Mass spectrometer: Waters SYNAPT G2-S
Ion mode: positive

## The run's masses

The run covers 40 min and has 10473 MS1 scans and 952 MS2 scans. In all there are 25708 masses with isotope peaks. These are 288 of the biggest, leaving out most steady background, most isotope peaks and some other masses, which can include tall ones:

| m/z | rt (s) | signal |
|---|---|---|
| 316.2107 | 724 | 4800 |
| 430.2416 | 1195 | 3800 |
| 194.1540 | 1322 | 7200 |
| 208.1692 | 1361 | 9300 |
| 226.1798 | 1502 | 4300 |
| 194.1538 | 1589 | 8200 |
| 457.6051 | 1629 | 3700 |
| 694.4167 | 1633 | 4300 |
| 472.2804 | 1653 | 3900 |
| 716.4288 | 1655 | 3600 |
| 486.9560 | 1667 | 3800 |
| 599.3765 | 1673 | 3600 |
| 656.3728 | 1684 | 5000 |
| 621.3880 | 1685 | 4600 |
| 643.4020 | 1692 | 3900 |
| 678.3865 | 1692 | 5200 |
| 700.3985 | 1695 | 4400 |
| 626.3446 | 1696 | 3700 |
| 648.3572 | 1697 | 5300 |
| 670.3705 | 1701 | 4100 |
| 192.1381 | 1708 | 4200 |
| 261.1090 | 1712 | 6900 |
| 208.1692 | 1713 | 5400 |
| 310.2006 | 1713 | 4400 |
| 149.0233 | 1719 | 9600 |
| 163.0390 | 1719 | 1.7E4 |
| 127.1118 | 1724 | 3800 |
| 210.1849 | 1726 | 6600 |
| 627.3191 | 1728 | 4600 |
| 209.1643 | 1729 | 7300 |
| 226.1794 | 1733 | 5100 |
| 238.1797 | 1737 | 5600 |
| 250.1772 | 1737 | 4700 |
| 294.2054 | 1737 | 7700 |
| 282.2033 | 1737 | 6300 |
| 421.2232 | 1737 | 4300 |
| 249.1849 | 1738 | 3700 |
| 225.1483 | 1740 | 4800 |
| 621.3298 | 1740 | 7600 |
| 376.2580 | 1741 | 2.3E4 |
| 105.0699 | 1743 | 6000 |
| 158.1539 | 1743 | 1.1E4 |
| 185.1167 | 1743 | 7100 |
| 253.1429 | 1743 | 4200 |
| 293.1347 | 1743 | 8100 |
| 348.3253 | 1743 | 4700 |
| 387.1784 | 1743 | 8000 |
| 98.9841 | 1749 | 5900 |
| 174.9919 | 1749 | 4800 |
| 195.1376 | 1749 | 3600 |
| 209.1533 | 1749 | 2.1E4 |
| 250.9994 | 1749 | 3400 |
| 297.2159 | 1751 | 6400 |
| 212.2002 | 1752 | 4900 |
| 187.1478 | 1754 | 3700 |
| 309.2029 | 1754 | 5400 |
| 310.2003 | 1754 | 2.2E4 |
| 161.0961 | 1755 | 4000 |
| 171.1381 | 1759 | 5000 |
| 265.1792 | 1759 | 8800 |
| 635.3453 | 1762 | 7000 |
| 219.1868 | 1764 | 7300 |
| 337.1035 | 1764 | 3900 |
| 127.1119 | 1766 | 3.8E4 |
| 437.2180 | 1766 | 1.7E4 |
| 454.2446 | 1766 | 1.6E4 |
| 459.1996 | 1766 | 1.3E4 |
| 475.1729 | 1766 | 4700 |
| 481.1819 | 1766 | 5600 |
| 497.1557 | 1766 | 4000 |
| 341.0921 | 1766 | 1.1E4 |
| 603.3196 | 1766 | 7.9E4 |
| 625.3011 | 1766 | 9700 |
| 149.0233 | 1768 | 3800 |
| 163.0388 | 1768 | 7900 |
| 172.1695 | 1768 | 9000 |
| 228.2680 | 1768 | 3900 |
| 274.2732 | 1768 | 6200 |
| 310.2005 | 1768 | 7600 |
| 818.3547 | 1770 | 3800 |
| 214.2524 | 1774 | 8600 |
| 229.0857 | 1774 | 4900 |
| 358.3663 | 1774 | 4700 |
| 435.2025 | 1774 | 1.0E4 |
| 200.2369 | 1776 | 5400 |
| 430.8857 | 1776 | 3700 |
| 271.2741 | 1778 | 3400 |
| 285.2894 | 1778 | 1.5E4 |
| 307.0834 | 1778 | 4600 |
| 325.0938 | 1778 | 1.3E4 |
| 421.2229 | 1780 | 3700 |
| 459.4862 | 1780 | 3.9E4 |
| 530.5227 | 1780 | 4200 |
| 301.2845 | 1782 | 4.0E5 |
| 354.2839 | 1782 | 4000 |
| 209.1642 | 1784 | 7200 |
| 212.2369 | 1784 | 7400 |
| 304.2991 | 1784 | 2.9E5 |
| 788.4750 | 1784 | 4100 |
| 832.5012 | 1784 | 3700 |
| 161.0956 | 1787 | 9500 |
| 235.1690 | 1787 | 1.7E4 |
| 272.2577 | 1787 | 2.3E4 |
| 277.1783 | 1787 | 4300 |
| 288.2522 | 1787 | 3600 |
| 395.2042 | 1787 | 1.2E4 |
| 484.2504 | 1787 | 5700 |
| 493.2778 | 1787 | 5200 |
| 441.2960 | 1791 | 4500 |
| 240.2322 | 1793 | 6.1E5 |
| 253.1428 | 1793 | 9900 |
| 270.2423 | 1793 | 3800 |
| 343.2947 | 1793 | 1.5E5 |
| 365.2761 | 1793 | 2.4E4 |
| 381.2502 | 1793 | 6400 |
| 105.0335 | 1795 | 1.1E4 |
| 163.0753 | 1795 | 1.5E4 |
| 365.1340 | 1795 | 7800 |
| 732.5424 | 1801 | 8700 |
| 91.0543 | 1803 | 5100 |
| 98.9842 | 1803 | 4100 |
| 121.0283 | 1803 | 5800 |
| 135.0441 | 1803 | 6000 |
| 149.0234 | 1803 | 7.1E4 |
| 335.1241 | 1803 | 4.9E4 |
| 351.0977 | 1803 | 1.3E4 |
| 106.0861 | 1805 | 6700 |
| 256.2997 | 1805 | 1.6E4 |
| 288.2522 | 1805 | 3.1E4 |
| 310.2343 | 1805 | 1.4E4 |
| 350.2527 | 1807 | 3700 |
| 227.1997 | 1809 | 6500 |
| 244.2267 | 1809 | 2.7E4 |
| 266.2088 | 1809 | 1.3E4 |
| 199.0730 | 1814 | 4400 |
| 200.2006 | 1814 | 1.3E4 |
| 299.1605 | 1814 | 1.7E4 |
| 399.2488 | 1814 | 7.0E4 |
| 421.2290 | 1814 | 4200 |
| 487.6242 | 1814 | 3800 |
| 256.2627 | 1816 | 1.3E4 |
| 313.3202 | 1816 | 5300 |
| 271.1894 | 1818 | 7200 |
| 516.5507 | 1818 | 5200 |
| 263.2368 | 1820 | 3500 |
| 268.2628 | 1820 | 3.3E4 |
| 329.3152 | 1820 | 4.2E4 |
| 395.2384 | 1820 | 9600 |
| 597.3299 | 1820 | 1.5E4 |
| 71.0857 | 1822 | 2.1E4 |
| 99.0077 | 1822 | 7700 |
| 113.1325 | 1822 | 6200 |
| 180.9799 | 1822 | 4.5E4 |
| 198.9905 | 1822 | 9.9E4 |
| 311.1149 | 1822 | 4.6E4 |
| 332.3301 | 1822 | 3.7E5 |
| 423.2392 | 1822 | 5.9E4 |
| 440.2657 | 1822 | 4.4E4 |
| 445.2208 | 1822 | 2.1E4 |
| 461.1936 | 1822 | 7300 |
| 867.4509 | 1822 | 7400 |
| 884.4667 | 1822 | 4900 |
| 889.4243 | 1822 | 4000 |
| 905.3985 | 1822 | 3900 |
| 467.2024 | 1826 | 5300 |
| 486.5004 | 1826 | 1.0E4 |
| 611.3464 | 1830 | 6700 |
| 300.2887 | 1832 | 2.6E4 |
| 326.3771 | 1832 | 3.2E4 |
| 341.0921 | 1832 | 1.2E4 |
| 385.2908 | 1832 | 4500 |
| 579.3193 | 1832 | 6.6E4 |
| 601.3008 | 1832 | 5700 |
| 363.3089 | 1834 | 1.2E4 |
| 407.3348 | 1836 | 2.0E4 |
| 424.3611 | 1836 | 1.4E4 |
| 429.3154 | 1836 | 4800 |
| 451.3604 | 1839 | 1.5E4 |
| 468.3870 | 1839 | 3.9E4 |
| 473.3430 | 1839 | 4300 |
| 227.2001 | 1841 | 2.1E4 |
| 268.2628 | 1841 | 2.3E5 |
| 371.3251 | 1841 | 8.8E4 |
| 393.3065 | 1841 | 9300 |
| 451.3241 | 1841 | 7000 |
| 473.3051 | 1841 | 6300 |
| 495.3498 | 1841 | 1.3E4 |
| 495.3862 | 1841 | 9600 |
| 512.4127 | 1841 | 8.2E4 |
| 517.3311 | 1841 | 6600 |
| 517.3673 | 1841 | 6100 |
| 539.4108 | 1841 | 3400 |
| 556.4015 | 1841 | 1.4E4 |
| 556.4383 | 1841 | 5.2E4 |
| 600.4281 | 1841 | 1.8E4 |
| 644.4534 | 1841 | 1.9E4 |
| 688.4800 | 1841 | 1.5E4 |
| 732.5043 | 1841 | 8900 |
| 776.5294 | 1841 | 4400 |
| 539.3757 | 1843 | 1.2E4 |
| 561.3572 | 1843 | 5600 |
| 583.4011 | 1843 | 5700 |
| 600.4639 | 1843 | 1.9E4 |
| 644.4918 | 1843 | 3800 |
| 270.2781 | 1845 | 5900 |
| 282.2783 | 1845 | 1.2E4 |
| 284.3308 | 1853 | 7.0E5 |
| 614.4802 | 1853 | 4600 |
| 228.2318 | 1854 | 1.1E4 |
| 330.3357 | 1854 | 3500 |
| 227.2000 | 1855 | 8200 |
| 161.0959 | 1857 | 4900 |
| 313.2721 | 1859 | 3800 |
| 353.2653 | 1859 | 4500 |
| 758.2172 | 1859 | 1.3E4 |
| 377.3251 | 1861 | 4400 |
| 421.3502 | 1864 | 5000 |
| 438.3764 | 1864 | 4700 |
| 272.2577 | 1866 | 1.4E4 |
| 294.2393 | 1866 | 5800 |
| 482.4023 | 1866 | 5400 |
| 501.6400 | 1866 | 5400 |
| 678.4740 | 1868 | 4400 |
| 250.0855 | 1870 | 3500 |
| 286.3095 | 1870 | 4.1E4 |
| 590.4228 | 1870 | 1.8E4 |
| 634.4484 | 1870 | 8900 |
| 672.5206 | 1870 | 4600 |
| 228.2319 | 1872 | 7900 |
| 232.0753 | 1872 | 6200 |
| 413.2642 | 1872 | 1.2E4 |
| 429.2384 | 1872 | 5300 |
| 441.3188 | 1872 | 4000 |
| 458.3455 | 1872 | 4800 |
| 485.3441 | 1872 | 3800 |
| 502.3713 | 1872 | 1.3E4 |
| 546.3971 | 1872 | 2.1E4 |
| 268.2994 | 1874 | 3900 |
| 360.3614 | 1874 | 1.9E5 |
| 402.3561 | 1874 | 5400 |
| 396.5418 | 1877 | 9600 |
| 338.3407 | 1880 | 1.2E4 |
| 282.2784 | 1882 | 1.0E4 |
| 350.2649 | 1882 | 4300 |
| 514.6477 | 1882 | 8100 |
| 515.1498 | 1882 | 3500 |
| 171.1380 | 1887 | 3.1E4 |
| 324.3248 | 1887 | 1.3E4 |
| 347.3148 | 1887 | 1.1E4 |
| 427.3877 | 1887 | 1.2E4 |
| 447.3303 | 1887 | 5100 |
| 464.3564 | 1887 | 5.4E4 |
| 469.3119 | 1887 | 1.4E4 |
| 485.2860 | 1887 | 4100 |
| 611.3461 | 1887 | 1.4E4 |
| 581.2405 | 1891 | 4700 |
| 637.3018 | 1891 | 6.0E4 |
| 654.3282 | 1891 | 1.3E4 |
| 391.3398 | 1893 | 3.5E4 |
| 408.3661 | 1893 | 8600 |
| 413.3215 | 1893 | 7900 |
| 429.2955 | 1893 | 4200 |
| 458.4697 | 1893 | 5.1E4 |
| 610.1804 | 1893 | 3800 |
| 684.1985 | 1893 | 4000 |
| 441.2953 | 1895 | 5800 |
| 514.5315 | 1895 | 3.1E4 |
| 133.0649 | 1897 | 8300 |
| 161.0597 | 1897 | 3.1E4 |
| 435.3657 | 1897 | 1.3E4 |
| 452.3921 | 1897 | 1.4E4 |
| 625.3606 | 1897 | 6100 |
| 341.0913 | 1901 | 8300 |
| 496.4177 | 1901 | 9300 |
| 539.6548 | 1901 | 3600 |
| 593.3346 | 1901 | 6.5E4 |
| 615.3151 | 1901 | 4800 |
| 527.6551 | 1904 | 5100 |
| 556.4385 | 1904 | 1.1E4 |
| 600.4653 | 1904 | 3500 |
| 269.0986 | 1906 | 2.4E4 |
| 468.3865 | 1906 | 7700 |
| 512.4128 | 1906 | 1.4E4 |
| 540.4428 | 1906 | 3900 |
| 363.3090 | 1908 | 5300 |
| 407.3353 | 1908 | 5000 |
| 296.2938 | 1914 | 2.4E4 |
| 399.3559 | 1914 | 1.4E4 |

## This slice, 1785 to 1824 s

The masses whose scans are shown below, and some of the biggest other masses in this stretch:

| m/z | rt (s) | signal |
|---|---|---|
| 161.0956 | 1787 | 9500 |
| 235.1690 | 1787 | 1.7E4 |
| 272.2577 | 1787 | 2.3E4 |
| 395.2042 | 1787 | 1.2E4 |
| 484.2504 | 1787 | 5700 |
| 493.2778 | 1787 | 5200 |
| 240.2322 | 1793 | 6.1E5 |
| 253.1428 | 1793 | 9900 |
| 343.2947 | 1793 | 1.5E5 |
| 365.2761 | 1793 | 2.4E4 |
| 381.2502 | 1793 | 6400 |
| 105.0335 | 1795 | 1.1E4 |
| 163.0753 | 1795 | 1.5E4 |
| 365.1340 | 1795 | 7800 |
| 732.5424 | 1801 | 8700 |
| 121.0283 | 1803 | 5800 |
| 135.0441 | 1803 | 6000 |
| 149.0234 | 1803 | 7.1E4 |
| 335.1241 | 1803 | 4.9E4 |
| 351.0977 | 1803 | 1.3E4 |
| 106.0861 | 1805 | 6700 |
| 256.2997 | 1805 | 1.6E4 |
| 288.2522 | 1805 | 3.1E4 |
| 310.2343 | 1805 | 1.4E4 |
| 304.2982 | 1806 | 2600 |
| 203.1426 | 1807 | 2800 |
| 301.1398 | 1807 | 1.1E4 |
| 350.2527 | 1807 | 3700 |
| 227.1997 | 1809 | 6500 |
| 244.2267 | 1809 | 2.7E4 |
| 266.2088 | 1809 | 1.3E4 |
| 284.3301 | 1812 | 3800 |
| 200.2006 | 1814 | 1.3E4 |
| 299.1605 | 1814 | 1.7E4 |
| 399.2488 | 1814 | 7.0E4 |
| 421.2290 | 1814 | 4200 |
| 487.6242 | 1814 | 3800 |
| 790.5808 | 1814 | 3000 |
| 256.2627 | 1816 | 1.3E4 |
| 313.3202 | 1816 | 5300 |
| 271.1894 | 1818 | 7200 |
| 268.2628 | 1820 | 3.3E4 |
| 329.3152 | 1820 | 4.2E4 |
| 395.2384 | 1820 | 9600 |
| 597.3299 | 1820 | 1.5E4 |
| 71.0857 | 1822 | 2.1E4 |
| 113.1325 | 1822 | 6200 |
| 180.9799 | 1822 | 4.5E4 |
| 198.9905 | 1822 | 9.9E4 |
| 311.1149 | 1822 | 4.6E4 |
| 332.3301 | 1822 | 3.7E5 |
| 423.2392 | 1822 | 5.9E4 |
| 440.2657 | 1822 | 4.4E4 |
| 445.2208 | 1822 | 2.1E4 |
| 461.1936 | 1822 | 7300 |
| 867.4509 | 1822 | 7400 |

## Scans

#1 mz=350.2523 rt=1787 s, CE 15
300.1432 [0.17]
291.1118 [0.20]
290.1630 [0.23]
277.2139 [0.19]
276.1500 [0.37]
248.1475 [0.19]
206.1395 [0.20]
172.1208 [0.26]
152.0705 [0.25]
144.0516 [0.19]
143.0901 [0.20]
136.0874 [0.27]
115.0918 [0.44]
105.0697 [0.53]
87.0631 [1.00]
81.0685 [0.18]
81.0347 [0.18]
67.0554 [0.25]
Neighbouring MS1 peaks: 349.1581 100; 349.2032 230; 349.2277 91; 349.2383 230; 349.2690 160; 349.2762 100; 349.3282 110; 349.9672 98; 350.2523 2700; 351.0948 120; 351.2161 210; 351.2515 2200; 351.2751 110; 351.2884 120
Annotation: Low-mass fragments fit 81.0347 C5H5O+, 67.0554 C5H7+.

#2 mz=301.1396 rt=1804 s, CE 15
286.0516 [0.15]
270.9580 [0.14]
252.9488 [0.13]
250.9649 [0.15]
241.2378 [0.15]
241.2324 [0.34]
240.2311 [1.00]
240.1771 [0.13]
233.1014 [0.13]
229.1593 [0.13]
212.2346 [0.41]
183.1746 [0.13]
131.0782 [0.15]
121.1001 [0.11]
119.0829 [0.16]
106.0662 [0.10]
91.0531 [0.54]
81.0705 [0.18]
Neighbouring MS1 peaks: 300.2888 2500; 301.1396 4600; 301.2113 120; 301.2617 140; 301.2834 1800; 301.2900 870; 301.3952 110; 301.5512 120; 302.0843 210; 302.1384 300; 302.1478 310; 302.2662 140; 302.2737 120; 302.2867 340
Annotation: Low-mass fragments fit 81.0705 C6H9+.

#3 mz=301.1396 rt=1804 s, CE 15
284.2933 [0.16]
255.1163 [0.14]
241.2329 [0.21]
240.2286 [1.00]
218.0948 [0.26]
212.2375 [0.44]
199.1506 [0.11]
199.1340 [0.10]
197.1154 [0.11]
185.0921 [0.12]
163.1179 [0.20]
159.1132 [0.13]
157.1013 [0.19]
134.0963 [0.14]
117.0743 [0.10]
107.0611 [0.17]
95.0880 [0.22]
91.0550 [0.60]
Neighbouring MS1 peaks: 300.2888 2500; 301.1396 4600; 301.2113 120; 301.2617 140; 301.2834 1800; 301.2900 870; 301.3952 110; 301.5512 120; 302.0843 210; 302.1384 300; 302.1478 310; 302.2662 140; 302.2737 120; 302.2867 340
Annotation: Not annotated.

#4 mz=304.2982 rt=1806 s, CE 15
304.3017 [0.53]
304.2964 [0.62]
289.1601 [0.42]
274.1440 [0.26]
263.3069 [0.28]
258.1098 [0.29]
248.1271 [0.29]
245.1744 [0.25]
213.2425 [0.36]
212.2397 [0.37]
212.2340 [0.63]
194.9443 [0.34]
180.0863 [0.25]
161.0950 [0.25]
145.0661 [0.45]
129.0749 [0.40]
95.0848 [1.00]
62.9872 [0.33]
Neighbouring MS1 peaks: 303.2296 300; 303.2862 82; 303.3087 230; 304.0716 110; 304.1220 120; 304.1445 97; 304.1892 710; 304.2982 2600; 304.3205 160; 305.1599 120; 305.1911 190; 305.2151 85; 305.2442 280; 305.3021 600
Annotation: Tentative composition C21H38N+. A better scan would help confirm this.

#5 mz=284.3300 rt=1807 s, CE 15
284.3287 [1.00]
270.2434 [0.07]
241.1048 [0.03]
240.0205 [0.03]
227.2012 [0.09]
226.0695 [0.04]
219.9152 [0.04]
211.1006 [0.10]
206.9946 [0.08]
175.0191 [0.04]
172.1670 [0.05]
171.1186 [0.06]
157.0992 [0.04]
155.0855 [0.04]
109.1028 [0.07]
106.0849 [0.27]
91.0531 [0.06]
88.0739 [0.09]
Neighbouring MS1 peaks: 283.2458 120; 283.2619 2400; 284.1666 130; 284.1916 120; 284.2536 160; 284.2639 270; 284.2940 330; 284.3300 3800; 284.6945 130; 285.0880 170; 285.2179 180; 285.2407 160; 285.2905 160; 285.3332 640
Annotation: Unassigned.

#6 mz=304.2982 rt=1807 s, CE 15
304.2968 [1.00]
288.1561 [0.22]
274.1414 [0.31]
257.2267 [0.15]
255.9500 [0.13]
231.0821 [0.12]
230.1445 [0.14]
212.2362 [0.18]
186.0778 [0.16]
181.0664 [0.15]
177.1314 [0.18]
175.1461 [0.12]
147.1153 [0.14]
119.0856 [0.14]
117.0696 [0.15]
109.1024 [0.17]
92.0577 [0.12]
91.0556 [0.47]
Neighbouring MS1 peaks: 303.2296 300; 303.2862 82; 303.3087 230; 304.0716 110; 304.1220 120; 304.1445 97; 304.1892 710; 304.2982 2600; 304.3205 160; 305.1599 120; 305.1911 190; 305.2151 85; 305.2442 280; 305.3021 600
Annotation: Tentative composition C21H38N+. A better scan would help confirm this.

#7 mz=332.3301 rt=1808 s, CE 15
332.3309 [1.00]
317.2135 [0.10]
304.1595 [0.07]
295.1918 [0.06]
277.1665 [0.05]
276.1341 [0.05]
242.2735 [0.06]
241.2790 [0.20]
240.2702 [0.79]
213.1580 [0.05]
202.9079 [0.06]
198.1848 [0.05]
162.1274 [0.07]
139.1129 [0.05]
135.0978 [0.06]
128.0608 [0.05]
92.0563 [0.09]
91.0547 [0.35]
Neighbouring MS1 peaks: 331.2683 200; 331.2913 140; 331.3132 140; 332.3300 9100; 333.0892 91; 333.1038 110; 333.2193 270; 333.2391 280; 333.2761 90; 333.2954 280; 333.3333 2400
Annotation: Tentatively Benzyl-dimethyl-tetradecylammonium, CCCCCCCCCCCCCC[N+](C)(C)Cc1ccccc1 or a related isomer (C23H42N, [M]+). Estimated probability 0.62.
Annotated peaks: 91.0547 C7H7+; 162.1274 C11H16N+; 240.2702 C16H34N+ (C7H8 lost); 332.3309 C23H42N+ (precursor)

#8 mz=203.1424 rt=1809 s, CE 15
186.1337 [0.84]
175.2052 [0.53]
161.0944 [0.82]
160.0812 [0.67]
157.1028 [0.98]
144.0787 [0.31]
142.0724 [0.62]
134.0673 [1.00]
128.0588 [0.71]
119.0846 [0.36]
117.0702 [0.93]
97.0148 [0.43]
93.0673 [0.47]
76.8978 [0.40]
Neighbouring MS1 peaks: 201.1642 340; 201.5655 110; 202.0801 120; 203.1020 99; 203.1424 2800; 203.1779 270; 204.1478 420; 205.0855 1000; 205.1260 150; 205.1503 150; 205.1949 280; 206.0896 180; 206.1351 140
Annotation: Tentative composition C14H19O+. A better scan would help confirm this. Much of the strong signal is not assigned to this ion.

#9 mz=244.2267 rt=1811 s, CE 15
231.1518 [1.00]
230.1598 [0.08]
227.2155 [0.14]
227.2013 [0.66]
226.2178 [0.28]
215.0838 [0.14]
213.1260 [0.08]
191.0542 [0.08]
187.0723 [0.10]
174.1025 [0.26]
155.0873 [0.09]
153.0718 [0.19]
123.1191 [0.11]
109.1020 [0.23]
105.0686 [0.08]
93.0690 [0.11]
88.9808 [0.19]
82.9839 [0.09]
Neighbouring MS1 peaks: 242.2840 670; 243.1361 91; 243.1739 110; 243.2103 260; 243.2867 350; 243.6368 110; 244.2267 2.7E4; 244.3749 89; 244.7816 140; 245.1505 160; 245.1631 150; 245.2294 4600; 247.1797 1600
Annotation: Tentative composition C14H30NO2+. Much of the strong signal is not assigned to this ion.

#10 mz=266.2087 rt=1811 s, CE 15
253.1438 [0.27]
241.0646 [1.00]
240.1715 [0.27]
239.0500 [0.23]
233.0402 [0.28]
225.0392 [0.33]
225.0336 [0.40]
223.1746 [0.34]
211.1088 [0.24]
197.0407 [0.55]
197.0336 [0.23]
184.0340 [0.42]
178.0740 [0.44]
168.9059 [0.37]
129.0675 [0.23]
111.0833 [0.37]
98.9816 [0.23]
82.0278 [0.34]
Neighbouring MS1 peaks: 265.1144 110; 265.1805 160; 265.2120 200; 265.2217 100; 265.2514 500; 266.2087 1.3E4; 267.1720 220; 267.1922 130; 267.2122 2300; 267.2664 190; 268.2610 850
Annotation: Elutes with scan 9, and together they fit one molecule, C14H29NO2, as [M+H]+ there and [M+Na]+ here. The ion is then C14H29NNaO2+.

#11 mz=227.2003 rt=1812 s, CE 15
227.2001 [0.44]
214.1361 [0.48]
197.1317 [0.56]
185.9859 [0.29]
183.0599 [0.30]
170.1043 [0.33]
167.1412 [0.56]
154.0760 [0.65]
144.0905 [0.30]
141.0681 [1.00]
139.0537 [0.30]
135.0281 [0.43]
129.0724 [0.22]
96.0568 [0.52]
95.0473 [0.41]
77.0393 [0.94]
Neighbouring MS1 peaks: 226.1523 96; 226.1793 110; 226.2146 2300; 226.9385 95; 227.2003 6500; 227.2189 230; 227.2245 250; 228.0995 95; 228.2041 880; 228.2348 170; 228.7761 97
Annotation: Elutes with scan 9, and together they fit one molecule, C14H29NO2, as [M+H]+ there and [M+H-NH3]+ here. The ion is then C14H27O2+.

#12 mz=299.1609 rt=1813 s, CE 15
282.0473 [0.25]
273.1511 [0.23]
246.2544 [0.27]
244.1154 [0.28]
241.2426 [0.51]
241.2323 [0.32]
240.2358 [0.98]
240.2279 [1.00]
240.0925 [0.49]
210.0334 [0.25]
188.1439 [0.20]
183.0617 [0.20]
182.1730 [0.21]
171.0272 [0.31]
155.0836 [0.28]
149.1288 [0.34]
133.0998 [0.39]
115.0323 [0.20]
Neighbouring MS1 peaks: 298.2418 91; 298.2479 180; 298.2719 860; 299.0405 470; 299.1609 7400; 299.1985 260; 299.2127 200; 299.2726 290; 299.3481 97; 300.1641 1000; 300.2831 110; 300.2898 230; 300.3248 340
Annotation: Tentative composition C12H28O6P+. Possibly formed in the source. Much of the strong signal is not assigned to this ion.

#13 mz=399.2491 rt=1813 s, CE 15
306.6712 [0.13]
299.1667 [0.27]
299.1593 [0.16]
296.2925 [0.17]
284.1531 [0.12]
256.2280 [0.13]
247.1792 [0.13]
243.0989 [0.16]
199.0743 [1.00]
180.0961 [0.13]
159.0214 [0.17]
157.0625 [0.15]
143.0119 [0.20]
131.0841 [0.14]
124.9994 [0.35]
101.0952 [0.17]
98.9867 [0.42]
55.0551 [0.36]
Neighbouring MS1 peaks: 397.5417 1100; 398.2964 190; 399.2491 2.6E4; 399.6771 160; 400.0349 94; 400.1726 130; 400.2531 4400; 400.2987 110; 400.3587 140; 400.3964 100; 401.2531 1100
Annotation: Tentative composition C18H40O7P+.

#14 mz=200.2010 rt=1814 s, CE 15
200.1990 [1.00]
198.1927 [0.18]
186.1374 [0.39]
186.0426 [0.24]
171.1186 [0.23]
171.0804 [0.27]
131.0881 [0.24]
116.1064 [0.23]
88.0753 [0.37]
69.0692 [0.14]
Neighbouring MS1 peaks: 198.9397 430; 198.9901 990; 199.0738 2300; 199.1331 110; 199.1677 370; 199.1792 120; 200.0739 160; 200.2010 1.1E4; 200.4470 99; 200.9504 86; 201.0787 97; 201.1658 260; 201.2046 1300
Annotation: Tentative composition C12H26NO+.

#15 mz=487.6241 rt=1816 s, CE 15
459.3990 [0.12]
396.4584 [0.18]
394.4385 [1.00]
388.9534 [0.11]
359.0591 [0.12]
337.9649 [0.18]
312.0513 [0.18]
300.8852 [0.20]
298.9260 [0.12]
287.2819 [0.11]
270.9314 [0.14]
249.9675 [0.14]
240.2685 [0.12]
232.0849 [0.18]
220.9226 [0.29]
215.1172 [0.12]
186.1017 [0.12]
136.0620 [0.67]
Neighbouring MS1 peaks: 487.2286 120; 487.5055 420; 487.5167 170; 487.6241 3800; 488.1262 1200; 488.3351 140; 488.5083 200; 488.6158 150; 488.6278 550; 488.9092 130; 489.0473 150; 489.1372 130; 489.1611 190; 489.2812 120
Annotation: Likely multiply charged ion. Another ion of the same compound would help confirm this. Estimated probability 0.90.

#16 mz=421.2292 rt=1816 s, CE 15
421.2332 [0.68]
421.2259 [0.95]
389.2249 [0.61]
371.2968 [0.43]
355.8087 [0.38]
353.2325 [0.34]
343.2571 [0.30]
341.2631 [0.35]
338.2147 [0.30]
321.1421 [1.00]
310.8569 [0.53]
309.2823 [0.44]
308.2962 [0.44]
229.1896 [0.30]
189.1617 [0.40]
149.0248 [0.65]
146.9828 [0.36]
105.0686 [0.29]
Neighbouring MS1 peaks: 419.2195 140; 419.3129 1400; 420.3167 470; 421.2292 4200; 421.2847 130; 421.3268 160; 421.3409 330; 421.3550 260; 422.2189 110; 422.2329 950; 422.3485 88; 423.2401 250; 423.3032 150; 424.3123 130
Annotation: [M+Na]+ of C18H39O7P; best candidate, uncertain: Tri(butoxyethyl)phosphate, CCCCOCCOP(=O)(OCCOCCCC)OCCOCCCC.

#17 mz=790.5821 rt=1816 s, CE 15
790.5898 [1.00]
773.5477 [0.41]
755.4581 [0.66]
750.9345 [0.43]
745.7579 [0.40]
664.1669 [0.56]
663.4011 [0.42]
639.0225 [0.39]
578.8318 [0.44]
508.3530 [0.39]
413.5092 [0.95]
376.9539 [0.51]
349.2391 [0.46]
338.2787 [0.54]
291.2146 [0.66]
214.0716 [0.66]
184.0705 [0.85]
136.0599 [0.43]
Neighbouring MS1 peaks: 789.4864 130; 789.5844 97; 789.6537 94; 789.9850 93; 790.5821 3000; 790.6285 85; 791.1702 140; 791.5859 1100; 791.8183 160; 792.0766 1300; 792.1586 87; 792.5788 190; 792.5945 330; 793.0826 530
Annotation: Precursor loses NH3 to 773.5477.

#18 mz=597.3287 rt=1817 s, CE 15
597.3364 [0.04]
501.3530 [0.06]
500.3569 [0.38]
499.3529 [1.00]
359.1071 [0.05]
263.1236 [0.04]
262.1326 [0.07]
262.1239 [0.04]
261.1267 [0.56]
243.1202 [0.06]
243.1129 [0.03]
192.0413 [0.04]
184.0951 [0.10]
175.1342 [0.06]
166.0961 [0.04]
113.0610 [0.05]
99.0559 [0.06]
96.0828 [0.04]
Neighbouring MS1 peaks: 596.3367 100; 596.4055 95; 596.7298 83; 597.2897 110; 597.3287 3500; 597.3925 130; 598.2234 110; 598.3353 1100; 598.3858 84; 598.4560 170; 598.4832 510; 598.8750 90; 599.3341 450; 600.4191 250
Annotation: Tentatively hexadecanoyl-4'-phosphopantetheine, CCCCCCCCCCCCCCCC(=O)SCCNC(=O)CCNC(=O)C(O)C(C)(C)COP(=O)(O)O or a related isomer (C27H53N2O8PS, [M+H]+). Estimated probability 0.60.
Annotated peaks: 99.0559 C4H7N2O+; 113.0610 C6H9O2+; 184.0951 C9H14NO3+; 499.3529 C27H51N2O4S+ (H3PO4 lost); 597.3364 C27H54N2O8PS+ (precursor)

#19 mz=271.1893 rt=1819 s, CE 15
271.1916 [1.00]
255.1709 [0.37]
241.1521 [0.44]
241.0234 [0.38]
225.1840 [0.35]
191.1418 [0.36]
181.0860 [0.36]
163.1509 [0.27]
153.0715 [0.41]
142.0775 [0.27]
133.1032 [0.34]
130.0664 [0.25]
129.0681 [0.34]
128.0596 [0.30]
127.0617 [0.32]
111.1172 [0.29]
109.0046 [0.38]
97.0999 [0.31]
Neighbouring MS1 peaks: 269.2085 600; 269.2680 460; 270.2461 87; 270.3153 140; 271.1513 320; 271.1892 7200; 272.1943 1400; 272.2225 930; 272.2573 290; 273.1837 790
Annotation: Tentative composition C15H27O4+. Much of the strong signal is not assigned to this ion.

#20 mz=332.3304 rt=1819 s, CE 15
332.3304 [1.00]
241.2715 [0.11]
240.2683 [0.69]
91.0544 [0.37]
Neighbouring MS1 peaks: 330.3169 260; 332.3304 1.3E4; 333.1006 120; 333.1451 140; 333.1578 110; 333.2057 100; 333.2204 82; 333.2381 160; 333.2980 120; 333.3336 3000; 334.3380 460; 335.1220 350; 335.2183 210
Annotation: [M]+ of C23H42N: Benzyl-dimethyl-tetradecylammonium, CCCCCCCCCCCCCC[N+](C)(C)Cc1ccccc1, or an isomer much like it. Estimated probability 0.97. Class: Benzene and substituted derivatives.
Annotated peaks: 91.0544 C7H7+; 240.2683 C16H34N+ (C7H8 lost); 332.3304 C23H42N+ (precursor)

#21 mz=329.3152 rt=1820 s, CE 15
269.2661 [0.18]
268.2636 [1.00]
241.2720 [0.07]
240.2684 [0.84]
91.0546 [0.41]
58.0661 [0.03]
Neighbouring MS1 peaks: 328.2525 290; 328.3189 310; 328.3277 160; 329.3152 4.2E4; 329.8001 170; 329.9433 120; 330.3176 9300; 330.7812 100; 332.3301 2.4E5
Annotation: Tentative composition C19H41N2O2+. Estimated probability 0.62.
Structure candidates for C19H40N2O2 [M+H]+, most likely first: N,N-dimethyl-3-(tetradecanoylamino)propan-1-amine oxide, CCCCCCCCCCCCCC(=O)NCCC[N+](C)(C)[O-] (0.48); something else (0.52)
Annotated peaks: 91.0546 C7H7+; 240.2684 C16H34N+ (C3H7NO2 lost); 268.2636 C17H34NO+ (C2H7NO lost)

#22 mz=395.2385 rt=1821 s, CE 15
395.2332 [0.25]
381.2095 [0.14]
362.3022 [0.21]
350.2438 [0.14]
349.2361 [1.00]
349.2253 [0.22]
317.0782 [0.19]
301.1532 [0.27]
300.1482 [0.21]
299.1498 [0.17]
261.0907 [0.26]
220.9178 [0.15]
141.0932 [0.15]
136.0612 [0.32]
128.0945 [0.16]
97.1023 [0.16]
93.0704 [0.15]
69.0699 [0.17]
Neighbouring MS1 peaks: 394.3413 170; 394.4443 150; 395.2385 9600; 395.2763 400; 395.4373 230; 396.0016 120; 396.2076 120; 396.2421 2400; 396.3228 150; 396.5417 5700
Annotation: Low-mass fragments fit 97.1023 C7H13+, 93.0704 C7H9+, 69.0699 C5H9+.

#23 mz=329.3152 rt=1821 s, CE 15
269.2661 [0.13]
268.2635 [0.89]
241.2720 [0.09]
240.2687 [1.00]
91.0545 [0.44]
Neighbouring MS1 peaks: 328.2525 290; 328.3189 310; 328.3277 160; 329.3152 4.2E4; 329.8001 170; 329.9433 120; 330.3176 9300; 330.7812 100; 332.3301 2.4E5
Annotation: Tentative composition C19H41N2O2+. This spectrum alone may not be enough to confirm it. Estimated probability 0.80.
Structure candidates for C19H40N2O2 [M+H]+, most likely first: N,N-dimethyl-3-(tetradecanoylamino)propan-1-amine oxide, CCCCCCCCCCCCCC(=O)NCCC[N+](C)(C)[O-] (0.33); something else (0.67)
Annotated peaks: 91.0545 C7H7+; 240.2687 C16H34N+ (C3H7NO2 lost); 268.2635 C17H34NO+ (C2H7NO lost)

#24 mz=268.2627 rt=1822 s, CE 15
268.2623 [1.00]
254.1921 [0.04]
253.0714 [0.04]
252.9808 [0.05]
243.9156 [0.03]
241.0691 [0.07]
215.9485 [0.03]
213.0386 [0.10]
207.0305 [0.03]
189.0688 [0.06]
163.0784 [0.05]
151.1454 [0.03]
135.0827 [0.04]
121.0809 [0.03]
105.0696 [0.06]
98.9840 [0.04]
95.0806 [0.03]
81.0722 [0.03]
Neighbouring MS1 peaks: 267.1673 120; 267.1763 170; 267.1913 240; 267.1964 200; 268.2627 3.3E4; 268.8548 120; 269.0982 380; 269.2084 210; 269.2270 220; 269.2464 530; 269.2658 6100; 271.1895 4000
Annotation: Comes out with scan 21, which has this ion among its fragments, so it may be a piece broken off in the ion source. Without that clue: Tentative composition C17H34NO+. Possibly formed in the source.

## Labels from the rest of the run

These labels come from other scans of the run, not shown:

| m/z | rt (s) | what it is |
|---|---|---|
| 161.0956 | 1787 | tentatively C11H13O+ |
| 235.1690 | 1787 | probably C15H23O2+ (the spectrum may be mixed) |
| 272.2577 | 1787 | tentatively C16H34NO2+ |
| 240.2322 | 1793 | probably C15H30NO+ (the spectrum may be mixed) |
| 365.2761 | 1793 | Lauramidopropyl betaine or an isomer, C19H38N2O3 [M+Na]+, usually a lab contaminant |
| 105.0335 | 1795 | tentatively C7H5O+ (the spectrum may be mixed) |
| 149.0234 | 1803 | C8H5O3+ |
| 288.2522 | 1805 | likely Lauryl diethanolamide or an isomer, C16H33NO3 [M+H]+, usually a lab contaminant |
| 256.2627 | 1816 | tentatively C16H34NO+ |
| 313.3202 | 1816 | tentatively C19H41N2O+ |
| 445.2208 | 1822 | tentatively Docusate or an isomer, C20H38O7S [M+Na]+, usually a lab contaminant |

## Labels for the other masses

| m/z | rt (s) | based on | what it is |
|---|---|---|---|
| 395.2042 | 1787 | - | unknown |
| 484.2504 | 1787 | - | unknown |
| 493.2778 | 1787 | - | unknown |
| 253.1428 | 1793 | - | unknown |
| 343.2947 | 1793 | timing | probably [M+H]+ of the molecule that gives 365.2761 (Lauramidopropyl betaine or an isomer), usually a lab contaminant |
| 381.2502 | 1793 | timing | probably [M+K]+ of the molecule that gives 365.2761 (Lauramidopropyl betaine or an isomer), usually a lab contaminant |
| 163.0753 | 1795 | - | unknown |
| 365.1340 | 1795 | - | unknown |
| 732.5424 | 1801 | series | probably an ethoxylated polymer, one of a series 44.026 Da apart in neutral mass |
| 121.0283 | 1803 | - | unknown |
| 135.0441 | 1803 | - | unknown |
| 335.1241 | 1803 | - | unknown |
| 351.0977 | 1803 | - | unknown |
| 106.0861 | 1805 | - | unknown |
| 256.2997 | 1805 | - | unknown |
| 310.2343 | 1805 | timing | probably [M+Na]+ of the molecule that gives 288.2522 (likely Lauryl diethanolamide or an isomer), usually a lab contaminant |
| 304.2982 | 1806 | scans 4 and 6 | tentatively C21H38N+ |
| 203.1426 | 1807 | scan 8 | tentatively C14H19O+ (the spectrum may be mixed) |
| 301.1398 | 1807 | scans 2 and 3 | unknown |
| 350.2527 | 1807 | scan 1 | unknown |
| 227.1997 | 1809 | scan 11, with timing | probably [M+H-NH3]+ of the molecule that gives 244.2267 (tentatively C14H29NO2) |
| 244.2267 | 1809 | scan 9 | tentatively C14H30NO2+ (the spectrum may be mixed), which with 266.2088 and 227.1997 fits [M+H]+ of C14H29NO2 |
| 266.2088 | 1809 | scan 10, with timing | probably [M+Na]+ of the molecule that gives 244.2267 (tentatively C14H29NO2) |
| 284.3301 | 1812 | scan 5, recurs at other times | unknown (perhaps background, or a peak's tail) |
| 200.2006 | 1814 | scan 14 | tentatively C12H26NO+ |
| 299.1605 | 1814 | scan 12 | tentatively C12H28O6P+ (the spectrum may be mixed) |
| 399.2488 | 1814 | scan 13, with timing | probably [M+H]+ of the molecule that gives 421.2290 (tentatively Tri(butoxyethyl)phosphate), usually a lab contaminant |
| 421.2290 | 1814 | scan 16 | tentatively Tri(butoxyethyl)phosphate, C18H39O7P [M+Na]+, usually a lab contaminant |
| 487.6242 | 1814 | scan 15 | probably a multiply charged ion |
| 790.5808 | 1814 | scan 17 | unknown |
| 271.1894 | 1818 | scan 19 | tentatively C15H27O4+ (the spectrum may be mixed) |
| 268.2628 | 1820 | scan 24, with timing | C17H34NO+, probably an in-source fragment of the molecule that gives 329.3152 (tentatively C19H41N2O2+) |
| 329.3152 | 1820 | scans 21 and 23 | tentatively C19H41N2O2+ |
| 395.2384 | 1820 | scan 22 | unknown |
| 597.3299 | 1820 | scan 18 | tentatively hexadecanoyl-4'-phosphopantetheine or an isomer, C27H53N2O8PS [M+H]+ |
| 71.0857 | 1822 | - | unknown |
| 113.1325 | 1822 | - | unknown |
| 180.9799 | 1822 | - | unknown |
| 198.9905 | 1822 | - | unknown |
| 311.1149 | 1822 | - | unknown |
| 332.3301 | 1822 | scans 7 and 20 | Benzyl-dimethyl-tetradecylammonium or an isomer, C23H42N [M]+, usually a lab contaminant |
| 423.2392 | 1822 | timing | probably [M+H]+ of the molecule that gives 445.2208 (tentatively Docusate or an isomer), usually a lab contaminant |
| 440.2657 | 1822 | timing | probably [M+NH4]+ of the molecule that gives 445.2208 (tentatively Docusate or an isomer), usually a lab contaminant |
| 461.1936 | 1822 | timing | probably [M+K]+ of the molecule that gives 445.2208 (tentatively Docusate or an isomer), usually a lab contaminant |
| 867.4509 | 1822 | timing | probably [2M+Na]+ of the molecule that gives 445.2208 (tentatively Docusate or an isomer), usually a lab contaminant |

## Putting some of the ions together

- At 1793 s, 3 masses probably come from one molecule, Lauramidopropyl betaine or an isomer (C19H38N2O3), usually a lab contaminant: 365.2761 [M+Na]+, 343.2947 [M+H]+ and 381.2502 [M+K]+.
- At 1805 s, 2 masses probably come from one molecule, likely Lauryl diethanolamide or an isomer (C16H33NO3), usually a lab contaminant: 288.2522 [M+H]+ and 310.2343 [M+Na]+.
- At 1809 s, 3 masses probably come from one molecule, C14H29NO2: 244.2267 [M+H]+, 266.2088 [M+Na]+ and 227.1997 [M+H-NH3]+.
- At 1814 s, 2 masses probably come from one molecule, tentatively Tri(butoxyethyl)phosphate (C18H39O7P), usually a lab contaminant: 421.2290 [M+Na]+ and 399.2488 [M+H]+.
- At 1822 s, 5 masses probably come from one molecule, tentatively Docusate or an isomer (C20H38O7S), usually a lab contaminant: 445.2208 [M+Na]+, 423.2392 [M+H]+, 440.2657 [M+NH4]+, 461.1936 [M+K]+ and 867.4509 [2M+Na]+.